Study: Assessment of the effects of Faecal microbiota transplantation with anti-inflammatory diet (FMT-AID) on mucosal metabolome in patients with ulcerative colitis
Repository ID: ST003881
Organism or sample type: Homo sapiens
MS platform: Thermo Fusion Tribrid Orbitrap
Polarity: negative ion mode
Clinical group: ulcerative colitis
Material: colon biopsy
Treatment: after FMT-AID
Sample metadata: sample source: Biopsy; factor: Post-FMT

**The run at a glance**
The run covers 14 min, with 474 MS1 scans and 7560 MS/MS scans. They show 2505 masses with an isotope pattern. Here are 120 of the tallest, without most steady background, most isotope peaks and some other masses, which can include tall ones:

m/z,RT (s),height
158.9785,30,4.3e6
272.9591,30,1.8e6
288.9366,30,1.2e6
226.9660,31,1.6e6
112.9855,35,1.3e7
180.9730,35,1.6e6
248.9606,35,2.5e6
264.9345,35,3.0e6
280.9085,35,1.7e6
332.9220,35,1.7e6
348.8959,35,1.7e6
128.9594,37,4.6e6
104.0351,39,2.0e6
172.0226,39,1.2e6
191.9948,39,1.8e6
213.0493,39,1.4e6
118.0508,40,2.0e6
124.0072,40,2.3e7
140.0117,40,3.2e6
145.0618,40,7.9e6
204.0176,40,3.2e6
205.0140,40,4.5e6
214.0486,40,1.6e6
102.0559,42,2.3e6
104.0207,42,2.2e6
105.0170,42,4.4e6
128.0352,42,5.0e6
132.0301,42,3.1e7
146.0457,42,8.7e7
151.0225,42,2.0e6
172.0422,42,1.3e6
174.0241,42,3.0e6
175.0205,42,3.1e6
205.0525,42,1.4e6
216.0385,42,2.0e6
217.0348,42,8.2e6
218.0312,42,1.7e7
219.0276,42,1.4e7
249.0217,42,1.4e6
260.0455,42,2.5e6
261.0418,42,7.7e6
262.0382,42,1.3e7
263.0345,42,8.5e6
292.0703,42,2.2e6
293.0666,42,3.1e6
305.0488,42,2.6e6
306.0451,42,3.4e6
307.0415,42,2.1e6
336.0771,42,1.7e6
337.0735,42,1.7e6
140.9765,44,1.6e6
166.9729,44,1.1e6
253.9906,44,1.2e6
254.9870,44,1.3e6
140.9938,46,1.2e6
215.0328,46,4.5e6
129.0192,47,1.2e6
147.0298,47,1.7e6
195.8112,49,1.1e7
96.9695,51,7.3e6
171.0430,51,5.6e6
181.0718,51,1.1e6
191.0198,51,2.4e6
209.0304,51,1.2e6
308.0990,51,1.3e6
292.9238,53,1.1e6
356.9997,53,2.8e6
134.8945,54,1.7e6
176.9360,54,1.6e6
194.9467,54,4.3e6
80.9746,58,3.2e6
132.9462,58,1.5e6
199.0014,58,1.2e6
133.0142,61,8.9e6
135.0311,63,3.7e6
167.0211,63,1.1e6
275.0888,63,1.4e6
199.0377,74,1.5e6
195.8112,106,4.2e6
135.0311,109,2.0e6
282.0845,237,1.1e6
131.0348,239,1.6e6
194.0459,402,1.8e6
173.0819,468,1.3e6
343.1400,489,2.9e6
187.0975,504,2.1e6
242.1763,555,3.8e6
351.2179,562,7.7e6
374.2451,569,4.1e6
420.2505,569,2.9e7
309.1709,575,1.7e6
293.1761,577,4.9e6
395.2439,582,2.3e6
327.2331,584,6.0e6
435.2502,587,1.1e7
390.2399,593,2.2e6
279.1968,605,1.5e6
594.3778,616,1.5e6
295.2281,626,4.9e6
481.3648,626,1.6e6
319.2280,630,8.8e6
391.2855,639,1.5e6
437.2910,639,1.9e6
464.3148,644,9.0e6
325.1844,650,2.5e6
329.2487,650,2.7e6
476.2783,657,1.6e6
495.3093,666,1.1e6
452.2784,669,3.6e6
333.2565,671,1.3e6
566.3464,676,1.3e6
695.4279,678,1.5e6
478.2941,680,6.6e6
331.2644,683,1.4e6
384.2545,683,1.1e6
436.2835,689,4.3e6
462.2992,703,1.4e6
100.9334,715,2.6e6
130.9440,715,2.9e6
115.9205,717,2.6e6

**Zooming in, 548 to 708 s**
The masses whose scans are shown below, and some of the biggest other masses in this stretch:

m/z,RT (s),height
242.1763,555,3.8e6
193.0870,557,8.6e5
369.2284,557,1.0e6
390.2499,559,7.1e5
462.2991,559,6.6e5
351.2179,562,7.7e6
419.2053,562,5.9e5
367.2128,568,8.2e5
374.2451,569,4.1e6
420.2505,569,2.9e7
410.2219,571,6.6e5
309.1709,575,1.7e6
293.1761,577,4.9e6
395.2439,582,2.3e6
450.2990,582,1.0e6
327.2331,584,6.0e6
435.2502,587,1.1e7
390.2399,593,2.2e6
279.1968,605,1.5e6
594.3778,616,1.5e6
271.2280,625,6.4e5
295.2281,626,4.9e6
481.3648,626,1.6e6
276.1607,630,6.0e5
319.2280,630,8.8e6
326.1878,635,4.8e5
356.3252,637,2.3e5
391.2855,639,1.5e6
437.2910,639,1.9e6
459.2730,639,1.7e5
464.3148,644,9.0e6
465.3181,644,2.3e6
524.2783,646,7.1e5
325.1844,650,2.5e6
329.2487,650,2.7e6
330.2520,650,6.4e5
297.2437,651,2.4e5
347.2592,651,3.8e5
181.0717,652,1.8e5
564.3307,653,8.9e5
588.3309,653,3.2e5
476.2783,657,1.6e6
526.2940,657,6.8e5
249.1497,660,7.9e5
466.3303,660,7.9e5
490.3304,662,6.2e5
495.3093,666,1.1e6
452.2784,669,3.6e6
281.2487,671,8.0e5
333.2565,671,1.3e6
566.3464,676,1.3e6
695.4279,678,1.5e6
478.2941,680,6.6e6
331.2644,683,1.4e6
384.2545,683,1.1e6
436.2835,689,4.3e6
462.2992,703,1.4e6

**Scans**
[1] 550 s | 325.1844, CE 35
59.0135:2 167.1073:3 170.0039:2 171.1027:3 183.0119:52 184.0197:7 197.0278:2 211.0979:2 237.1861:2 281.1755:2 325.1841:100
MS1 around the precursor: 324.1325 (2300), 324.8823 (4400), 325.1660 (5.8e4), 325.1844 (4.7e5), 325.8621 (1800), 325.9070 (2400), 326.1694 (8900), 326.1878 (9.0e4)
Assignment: C18H29O3S-; most likely C18H30O3S as [M-H]-. No structure assigned. Likely class: Benzene and substituted derivatives.
Ranked candidates for C18H30O3S [M-H]-: 4-dodecan-2-ylbenzenesulfonic acid, CCCCCCCCCCC(C)c1ccc(S(=O)(=O)O)cc1 24%; 4-dodecan-3-ylbenzenesulfonic acid, CCCCCCCCCC(CC)c1ccc(S(=O)(=O)O)cc1 23%; Dodecylbenzenesulfonic acid, CCCCCCCCCCCCc1ccc(S(=O)(=O)O)cc1 5%; other 48%
Peaks: 167.1073 = C10H15O2-; 171.1027 = C9H15O3-; 183.0119 = C8H7O3S-; 184.0197 = C8H8O3S-•; 197.0278 = C9H9O3S-; 237.1861 = C15H25O2- (loss of C3H4OS); 325.1841 = C18H29O3S- precursor

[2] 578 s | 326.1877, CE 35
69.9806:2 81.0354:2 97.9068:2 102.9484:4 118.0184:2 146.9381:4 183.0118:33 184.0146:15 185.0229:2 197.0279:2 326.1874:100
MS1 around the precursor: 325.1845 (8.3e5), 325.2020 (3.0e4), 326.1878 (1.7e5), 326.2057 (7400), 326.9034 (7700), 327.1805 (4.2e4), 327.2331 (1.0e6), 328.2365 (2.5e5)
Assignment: [M-H]- of C18H30O3S; a weak lead is 4-dodecan-6-ylbenzenesulfonic acid, CCCCCCC(CCCCC)c1ccc(S(=O)(=O)O)cc1 or something close to it. What was isolated is the M+1 isotope of that ion.

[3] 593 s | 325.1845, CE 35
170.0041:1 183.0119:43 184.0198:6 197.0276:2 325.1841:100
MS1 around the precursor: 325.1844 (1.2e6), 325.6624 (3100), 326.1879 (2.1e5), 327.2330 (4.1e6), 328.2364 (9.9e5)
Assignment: [M-H]- of C18H30O3S; a weak lead is 4-dodecan-6-ylbenzenesulfonic acid, CCCCCCC(CCCCC)c1ccc(S(=O)(=O)O)cc1 or something close to it. Likely class: Benzene and substituted derivatives.
Peaks: 183.0119 = C8H7O3S-; 184.0198 = C8H8O3S-•; 197.0276 = C9H9O3S-; 325.1841 = C18H29O3S- precursor

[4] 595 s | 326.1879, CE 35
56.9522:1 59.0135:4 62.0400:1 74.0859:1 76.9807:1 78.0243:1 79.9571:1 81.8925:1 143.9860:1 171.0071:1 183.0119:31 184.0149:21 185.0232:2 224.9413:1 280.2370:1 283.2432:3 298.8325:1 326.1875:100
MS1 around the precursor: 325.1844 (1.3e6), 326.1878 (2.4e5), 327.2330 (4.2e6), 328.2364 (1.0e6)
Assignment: C18H29O3S-; most likely C18H30O3S as [M-H]-. No structure assigned. Likely class: Benzene and substituted derivatives. What was isolated is the M+1 isotope of that ion.

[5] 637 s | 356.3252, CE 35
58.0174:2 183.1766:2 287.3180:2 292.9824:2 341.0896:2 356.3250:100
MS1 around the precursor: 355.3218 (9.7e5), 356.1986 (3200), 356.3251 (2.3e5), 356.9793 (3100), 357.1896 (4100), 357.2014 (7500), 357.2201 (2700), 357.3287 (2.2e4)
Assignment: The ion is C22H43O3-. What was isolated is the M+1 isotope of that ion.

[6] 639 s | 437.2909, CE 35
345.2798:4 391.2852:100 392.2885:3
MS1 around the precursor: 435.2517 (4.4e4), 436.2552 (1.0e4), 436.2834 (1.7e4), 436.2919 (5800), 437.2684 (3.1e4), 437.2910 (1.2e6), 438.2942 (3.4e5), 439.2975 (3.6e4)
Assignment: The ion is C25H41O6-. Likely class: Steroids and steroid derivatives.
Peaks: 391.2852 = C24H39O4- (loss of CH2O2)

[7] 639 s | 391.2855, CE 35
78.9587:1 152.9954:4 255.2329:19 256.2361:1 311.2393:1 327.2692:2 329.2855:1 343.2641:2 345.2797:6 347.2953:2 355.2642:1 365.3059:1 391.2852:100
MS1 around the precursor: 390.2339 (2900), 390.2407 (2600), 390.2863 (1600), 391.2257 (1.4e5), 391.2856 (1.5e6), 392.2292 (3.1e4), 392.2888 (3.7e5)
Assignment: Comes out with scan 6, and the two masses fit one molecule, C24H40O4, as [M+HCOO]- there and [M-H]- here. That would make the ion C24H39O4-.
Peaks: 255.2329 = C16H31O2-; 327.2692 = C23H35O- (loss of CH2O2 + H2O); 343.2641 = C23H35O2- (loss of CH4O2); 345.2797 = C23H37O2- (loss of CH2O2); 347.2953 = C23H39O2- (loss of CO2); 355.2642 = C24H35O2- (loss of 2 H2O); 391.2852 = C24H39O4- precursor

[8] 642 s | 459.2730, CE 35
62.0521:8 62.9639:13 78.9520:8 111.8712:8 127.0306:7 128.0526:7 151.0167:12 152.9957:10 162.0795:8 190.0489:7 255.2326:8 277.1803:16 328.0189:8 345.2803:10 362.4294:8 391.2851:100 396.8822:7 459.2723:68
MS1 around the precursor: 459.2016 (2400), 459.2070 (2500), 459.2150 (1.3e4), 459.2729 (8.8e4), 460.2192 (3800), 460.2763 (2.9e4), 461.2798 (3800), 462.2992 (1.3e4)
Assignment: Elutes with scan 6, and together they fit one molecule, C24H40O4, as [M+HCOO]- there and [M-H+HCOONa]- here. That would make the ion C25H40NaO6-.
Peaks: 255.2326 = C16H31O2-; 277.1803 = C17H25O3-; 345.2803 = C23H37O2-; 391.2851 = C24H39O4- (loss of CHNaO2); 459.2723 = C25H40NaO6- precursor

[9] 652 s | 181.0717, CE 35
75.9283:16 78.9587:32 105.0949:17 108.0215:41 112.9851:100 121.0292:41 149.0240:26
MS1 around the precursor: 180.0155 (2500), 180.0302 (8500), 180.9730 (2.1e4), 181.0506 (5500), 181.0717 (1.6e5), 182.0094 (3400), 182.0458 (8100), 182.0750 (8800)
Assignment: Best ion formula, uncertain: C6H13O6-. Much of the strong signal is not assigned to this ion.

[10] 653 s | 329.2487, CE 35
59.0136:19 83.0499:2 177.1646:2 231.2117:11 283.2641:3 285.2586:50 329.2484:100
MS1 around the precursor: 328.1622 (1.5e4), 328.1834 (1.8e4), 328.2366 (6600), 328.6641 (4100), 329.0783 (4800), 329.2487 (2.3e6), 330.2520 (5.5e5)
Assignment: The ion is C22H33O2-.
Peaks: 59.0136 = C2H3O2-; 177.1646 = C13H21-; 231.2117 = C17H27- (loss of C5H6O2); 285.2586 = C21H33- (loss of CO2); 329.2484 = C22H33O2- precursor

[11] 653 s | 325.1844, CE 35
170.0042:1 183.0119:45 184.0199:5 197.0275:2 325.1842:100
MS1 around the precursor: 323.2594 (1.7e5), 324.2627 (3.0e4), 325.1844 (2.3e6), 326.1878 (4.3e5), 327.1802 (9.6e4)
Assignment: [M-H]- of C18H30O3S; a weak lead is 4-dodecan-6-ylbenzenesulfonic acid, CCCCCCC(CCCCC)c1ccc(S(=O)(=O)O)cc1 or something close to it. Likely class: Benzene and substituted derivatives.
Peaks: 183.0119 = C8H7O3S-; 184.0199 = C8H8O3S-•; 197.0275 = C9H9O3S-; 325.1842 = C18H29O3S- precursor

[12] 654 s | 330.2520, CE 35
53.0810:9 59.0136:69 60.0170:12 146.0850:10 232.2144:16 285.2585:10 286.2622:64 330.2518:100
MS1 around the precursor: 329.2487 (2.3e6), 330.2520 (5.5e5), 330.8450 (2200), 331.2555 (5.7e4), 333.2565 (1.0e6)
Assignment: The ion is C22H33O2-. What was isolated is the M+1 isotope of that ion.

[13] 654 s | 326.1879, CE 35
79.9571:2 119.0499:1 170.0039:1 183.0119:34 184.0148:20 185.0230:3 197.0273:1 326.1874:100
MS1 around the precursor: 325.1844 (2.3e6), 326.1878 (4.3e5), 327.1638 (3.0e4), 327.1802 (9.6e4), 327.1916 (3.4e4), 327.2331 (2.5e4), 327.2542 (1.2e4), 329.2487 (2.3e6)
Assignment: [M-H]- of C18H30O3S; a weak lead is 4-dodecan-6-ylbenzenesulfonic acid, CCCCCCC(CCCCC)c1ccc(S(=O)(=O)O)cc1 or something close to it. Likely class: Benzene and substituted derivatives. What was isolated is the M+1 isotope of that ion.

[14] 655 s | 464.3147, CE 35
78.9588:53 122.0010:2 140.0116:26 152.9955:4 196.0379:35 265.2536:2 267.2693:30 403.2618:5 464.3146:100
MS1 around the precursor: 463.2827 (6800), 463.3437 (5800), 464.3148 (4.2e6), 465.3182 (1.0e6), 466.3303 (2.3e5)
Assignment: The ion is C23H47NO6P-. Likely class: Glycerophospholipids.
Peaks: 78.9588 = O3P-; 122.0010 = C2H5NO3P-; 140.0116 = C2H7NO4P-; 152.9955 = C3H6O5P-; 196.0379 = C5H11NO5P-; 265.2536 = C18H33O-; 267.2693 = C18H35O-; 403.2618 = C21H40O5P- (loss of C2H7NO); 464.3146 = C23H47NO6P- precursor

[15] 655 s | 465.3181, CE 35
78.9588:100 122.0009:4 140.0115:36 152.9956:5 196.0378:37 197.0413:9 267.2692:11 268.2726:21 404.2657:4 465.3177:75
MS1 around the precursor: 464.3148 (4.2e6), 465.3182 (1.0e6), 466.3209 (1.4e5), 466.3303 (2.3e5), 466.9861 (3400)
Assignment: The ion is C23H47NO6P-. Likely class: Glycerophospholipids. What was isolated is the M+1 isotope of that ion.

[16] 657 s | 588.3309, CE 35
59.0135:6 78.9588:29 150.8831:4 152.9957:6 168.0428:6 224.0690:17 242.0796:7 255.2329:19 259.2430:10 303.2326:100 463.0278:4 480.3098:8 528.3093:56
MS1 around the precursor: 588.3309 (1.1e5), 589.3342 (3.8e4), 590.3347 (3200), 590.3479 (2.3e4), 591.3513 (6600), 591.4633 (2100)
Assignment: Lipid: LPC 20:4 (C28H50NO7P, [M+HCOO]-). Double-bond position and branching are not determined.
Peaks: 59.0135 = C2H3O2-; 78.9588 = O3P-; 152.9957 = C3H6O5P-; 168.0428 = C4H11NO4P-; 224.0690 = C7H15NO5P-; 242.0796 = C7H17NO6P-; 255.2329 = C16H31O2-; 259.2430 = C19H31-; 303.2326 = C20H31O2-; 480.3098 = C23H47NO7P-; 528.3093 = C27H47NO7P- (loss of C2H4O2)

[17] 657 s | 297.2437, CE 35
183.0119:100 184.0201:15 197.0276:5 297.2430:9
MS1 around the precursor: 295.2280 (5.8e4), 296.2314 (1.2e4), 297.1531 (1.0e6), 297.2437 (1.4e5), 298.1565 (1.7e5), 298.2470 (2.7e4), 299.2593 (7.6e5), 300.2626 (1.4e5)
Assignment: C18H33O3-; most likely C18H34O3 as [M-H]-. No structure assigned. The spectrum may be mixed.

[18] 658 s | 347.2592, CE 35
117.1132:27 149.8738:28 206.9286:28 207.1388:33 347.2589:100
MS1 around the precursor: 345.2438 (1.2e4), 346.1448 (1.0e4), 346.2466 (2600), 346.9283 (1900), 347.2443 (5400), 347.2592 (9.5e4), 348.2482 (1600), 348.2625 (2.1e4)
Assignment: A weak lead: FA 22:4;O, C22H36O3, [M-H]-.

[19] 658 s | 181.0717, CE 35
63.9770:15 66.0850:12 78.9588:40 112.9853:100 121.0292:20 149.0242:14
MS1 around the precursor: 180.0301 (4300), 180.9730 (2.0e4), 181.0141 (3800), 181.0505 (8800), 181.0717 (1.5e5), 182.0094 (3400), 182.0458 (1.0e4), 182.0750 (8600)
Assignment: Best ion formula, uncertain: C6H13O6-. Much of the strong signal is not assigned to this ion.

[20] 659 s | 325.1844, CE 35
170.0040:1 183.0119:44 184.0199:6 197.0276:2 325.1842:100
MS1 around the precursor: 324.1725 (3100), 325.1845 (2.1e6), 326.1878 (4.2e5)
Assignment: [M-H]- of C18H30O3S; a weak lead is 4-dodecan-6-ylbenzenesulfonic acid, CCCCCCC(CCCCC)c1ccc(S(=O)(=O)O)cc1 or something close to it. Likely class: Benzene and substituted derivatives.
Peaks: 183.0119 = C8H7O3S-; 184.0199 = C8H8O3S-•; 197.0276 = C9H9O3S-; 325.1842 = C18H29O3S- precursor

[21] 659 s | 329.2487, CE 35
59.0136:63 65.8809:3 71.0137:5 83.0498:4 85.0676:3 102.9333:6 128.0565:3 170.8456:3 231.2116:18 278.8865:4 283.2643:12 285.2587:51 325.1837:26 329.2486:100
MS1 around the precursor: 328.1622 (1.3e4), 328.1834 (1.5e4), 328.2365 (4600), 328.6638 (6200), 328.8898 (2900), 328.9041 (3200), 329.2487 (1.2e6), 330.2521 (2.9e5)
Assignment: C22H33O2-; most likely C22H34O2 as [M-H]-. No structure assigned. Likely class: Fatty Acyls.
Peaks: 59.0136 = C2H3O2-; 71.0137 = C3H3O2-; 83.0498 = C5H7O-; 231.2116 = C17H27- (loss of C5H6O2); 285.2587 = C21H33- (loss of CO2); 329.2486 = C22H33O2- precursor

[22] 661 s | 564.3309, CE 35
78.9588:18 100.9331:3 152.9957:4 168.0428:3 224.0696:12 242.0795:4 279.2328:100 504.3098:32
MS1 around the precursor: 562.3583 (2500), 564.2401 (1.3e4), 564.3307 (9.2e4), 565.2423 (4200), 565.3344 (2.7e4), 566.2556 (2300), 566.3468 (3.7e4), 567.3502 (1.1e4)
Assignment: Fragments are those of a lysophosphatidylcholine. Mass fits LPC 18:2, C26H50NO7P, as [M+HCOO]-.
Peaks: 78.9588 = O3P-; 224.0696 = C7H15NO5P-; 279.2328 = C18H31O2-; 504.3098 = C25H47NO7P- (loss of C2H4O2)

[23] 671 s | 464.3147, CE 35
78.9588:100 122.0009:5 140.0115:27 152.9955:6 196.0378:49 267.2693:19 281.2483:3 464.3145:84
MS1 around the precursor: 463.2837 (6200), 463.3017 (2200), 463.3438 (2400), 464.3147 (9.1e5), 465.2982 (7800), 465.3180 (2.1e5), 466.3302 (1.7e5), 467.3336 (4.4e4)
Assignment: The ion is C23H47NO6P-. Likely class: Glycerophospholipids.
Peaks: 78.9588 = O3P-; 122.0009 = C2H5NO3P-; 140.0115 = C2H7NO4P-; 152.9955 = C3H6O5P-; 196.0378 = C5H11NO5P-; 267.2693 = C18H35O-; 464.3145 = C23H47NO6P- precursor

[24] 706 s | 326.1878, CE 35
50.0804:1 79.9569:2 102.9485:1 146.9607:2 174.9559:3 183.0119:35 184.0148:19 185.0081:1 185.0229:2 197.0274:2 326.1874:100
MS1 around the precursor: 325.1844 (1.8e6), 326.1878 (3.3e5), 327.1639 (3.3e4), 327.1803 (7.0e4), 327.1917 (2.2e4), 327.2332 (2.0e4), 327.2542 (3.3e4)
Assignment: [M-H]- of C18H30O3S; a weak lead is 4-dodecan-6-ylbenzenesulfonic acid, CCCCCCC(CCCCC)c1ccc(S(=O)(=O)O)cc1 or something close to it. Likely class: Benzene and substituted derivatives. What was isolated is the M+1 isotope of that ion.

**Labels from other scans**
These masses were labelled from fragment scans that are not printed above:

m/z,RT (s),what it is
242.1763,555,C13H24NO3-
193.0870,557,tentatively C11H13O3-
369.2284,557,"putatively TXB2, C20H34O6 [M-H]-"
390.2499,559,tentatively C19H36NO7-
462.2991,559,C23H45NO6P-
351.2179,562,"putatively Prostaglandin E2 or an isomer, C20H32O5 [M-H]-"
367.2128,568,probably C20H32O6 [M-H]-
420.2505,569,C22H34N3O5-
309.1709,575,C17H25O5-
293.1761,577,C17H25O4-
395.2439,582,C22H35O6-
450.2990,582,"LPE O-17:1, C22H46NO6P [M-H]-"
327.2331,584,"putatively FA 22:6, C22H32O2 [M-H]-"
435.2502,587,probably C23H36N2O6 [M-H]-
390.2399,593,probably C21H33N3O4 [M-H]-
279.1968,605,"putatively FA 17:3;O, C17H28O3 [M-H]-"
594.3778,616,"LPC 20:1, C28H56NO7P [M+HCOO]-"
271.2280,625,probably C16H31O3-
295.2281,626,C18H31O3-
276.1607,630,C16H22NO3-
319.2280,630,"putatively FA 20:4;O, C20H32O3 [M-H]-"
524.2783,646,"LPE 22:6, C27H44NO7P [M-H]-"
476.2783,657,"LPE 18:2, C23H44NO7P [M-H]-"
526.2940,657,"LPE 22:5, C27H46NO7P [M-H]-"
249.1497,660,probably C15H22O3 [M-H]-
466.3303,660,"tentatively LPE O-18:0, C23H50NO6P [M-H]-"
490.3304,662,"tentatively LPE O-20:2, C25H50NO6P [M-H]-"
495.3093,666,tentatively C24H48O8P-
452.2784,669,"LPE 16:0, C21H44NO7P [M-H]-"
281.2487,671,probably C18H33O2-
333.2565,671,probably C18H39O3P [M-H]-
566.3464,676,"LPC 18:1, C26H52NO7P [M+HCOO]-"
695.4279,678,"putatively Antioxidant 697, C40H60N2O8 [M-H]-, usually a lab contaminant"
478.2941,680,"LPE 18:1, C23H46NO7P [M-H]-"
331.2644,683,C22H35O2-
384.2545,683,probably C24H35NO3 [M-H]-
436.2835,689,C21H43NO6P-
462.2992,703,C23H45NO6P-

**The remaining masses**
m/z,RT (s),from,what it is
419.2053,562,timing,probably [M-H+HCOONa]- of the molecule that gives 351.2179 (putatively Prostaglandin E2 or an isomer)
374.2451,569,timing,probably [M-H]- of the molecule that gives 420.2505 (C21H33N3O3)
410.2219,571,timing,probably [M+Cl]- of the molecule that gives 420.2505 (C21H33N3O3)
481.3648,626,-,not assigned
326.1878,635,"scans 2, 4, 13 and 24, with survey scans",probably an isotope peak of 325.1844
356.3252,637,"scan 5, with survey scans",probably an isotope peak of 355.3219
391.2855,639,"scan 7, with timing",probably [M-H]- of the molecule that gives 437.2910 (C24H40O4)
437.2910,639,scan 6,"C25H41O6-, which with 391.2855 and 459.2730 fits [M+HCOO]- of C24H40O4"
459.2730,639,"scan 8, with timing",probably [M-H+HCOONa]- of the molecule that gives 437.2910 (C24H40O4)
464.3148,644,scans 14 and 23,C23H47NO6P-
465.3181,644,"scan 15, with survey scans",probably an isotope peak of 464.3148
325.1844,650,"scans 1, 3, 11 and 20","tentatively 4-dodecan-6-ylbenzenesulfonic acid or an isomer, C18H30O3S [M-H]-, usually a lab contaminant"
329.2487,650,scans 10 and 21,probably C22H34O2 [M-H]-
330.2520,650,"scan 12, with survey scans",probably an isotope peak of 329.2487
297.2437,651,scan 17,probably C18H34O3 [M-H]- (the spectrum may be mixed)
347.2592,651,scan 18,"tentatively FA 22:4;O, C22H36O3 [M-H]-"
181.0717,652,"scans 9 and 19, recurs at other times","tentatively C6H13O6- (the spectrum may be mixed) (perhaps background, or a peak's tail)"
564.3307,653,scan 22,"LPC 18:2, C26H50NO7P [M+HCOO]-"
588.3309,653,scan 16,"LPC 20:4, C28H50NO7P [M+HCOO]-"

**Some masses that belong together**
- At 562 s, 2 masses probably come from one molecule, putatively Prostaglandin E2 or an isomer (C20H32O5): 351.2179 [M-H]- and 419.2053 [M-H+HCOONa]-.
- At 569 s, 3 masses probably come from one molecule, C21H33N3O3: 420.2505 [M+HCOO]-, 374.2451 [M-H]- and 410.2219 [M+Cl]-.
- At 639 s, 3 masses probably come from one molecule, C24H40O4: 437.2910 [M+HCOO]-, 391.2855 [M-H]- and 459.2730 [M-H+HCOONa]-.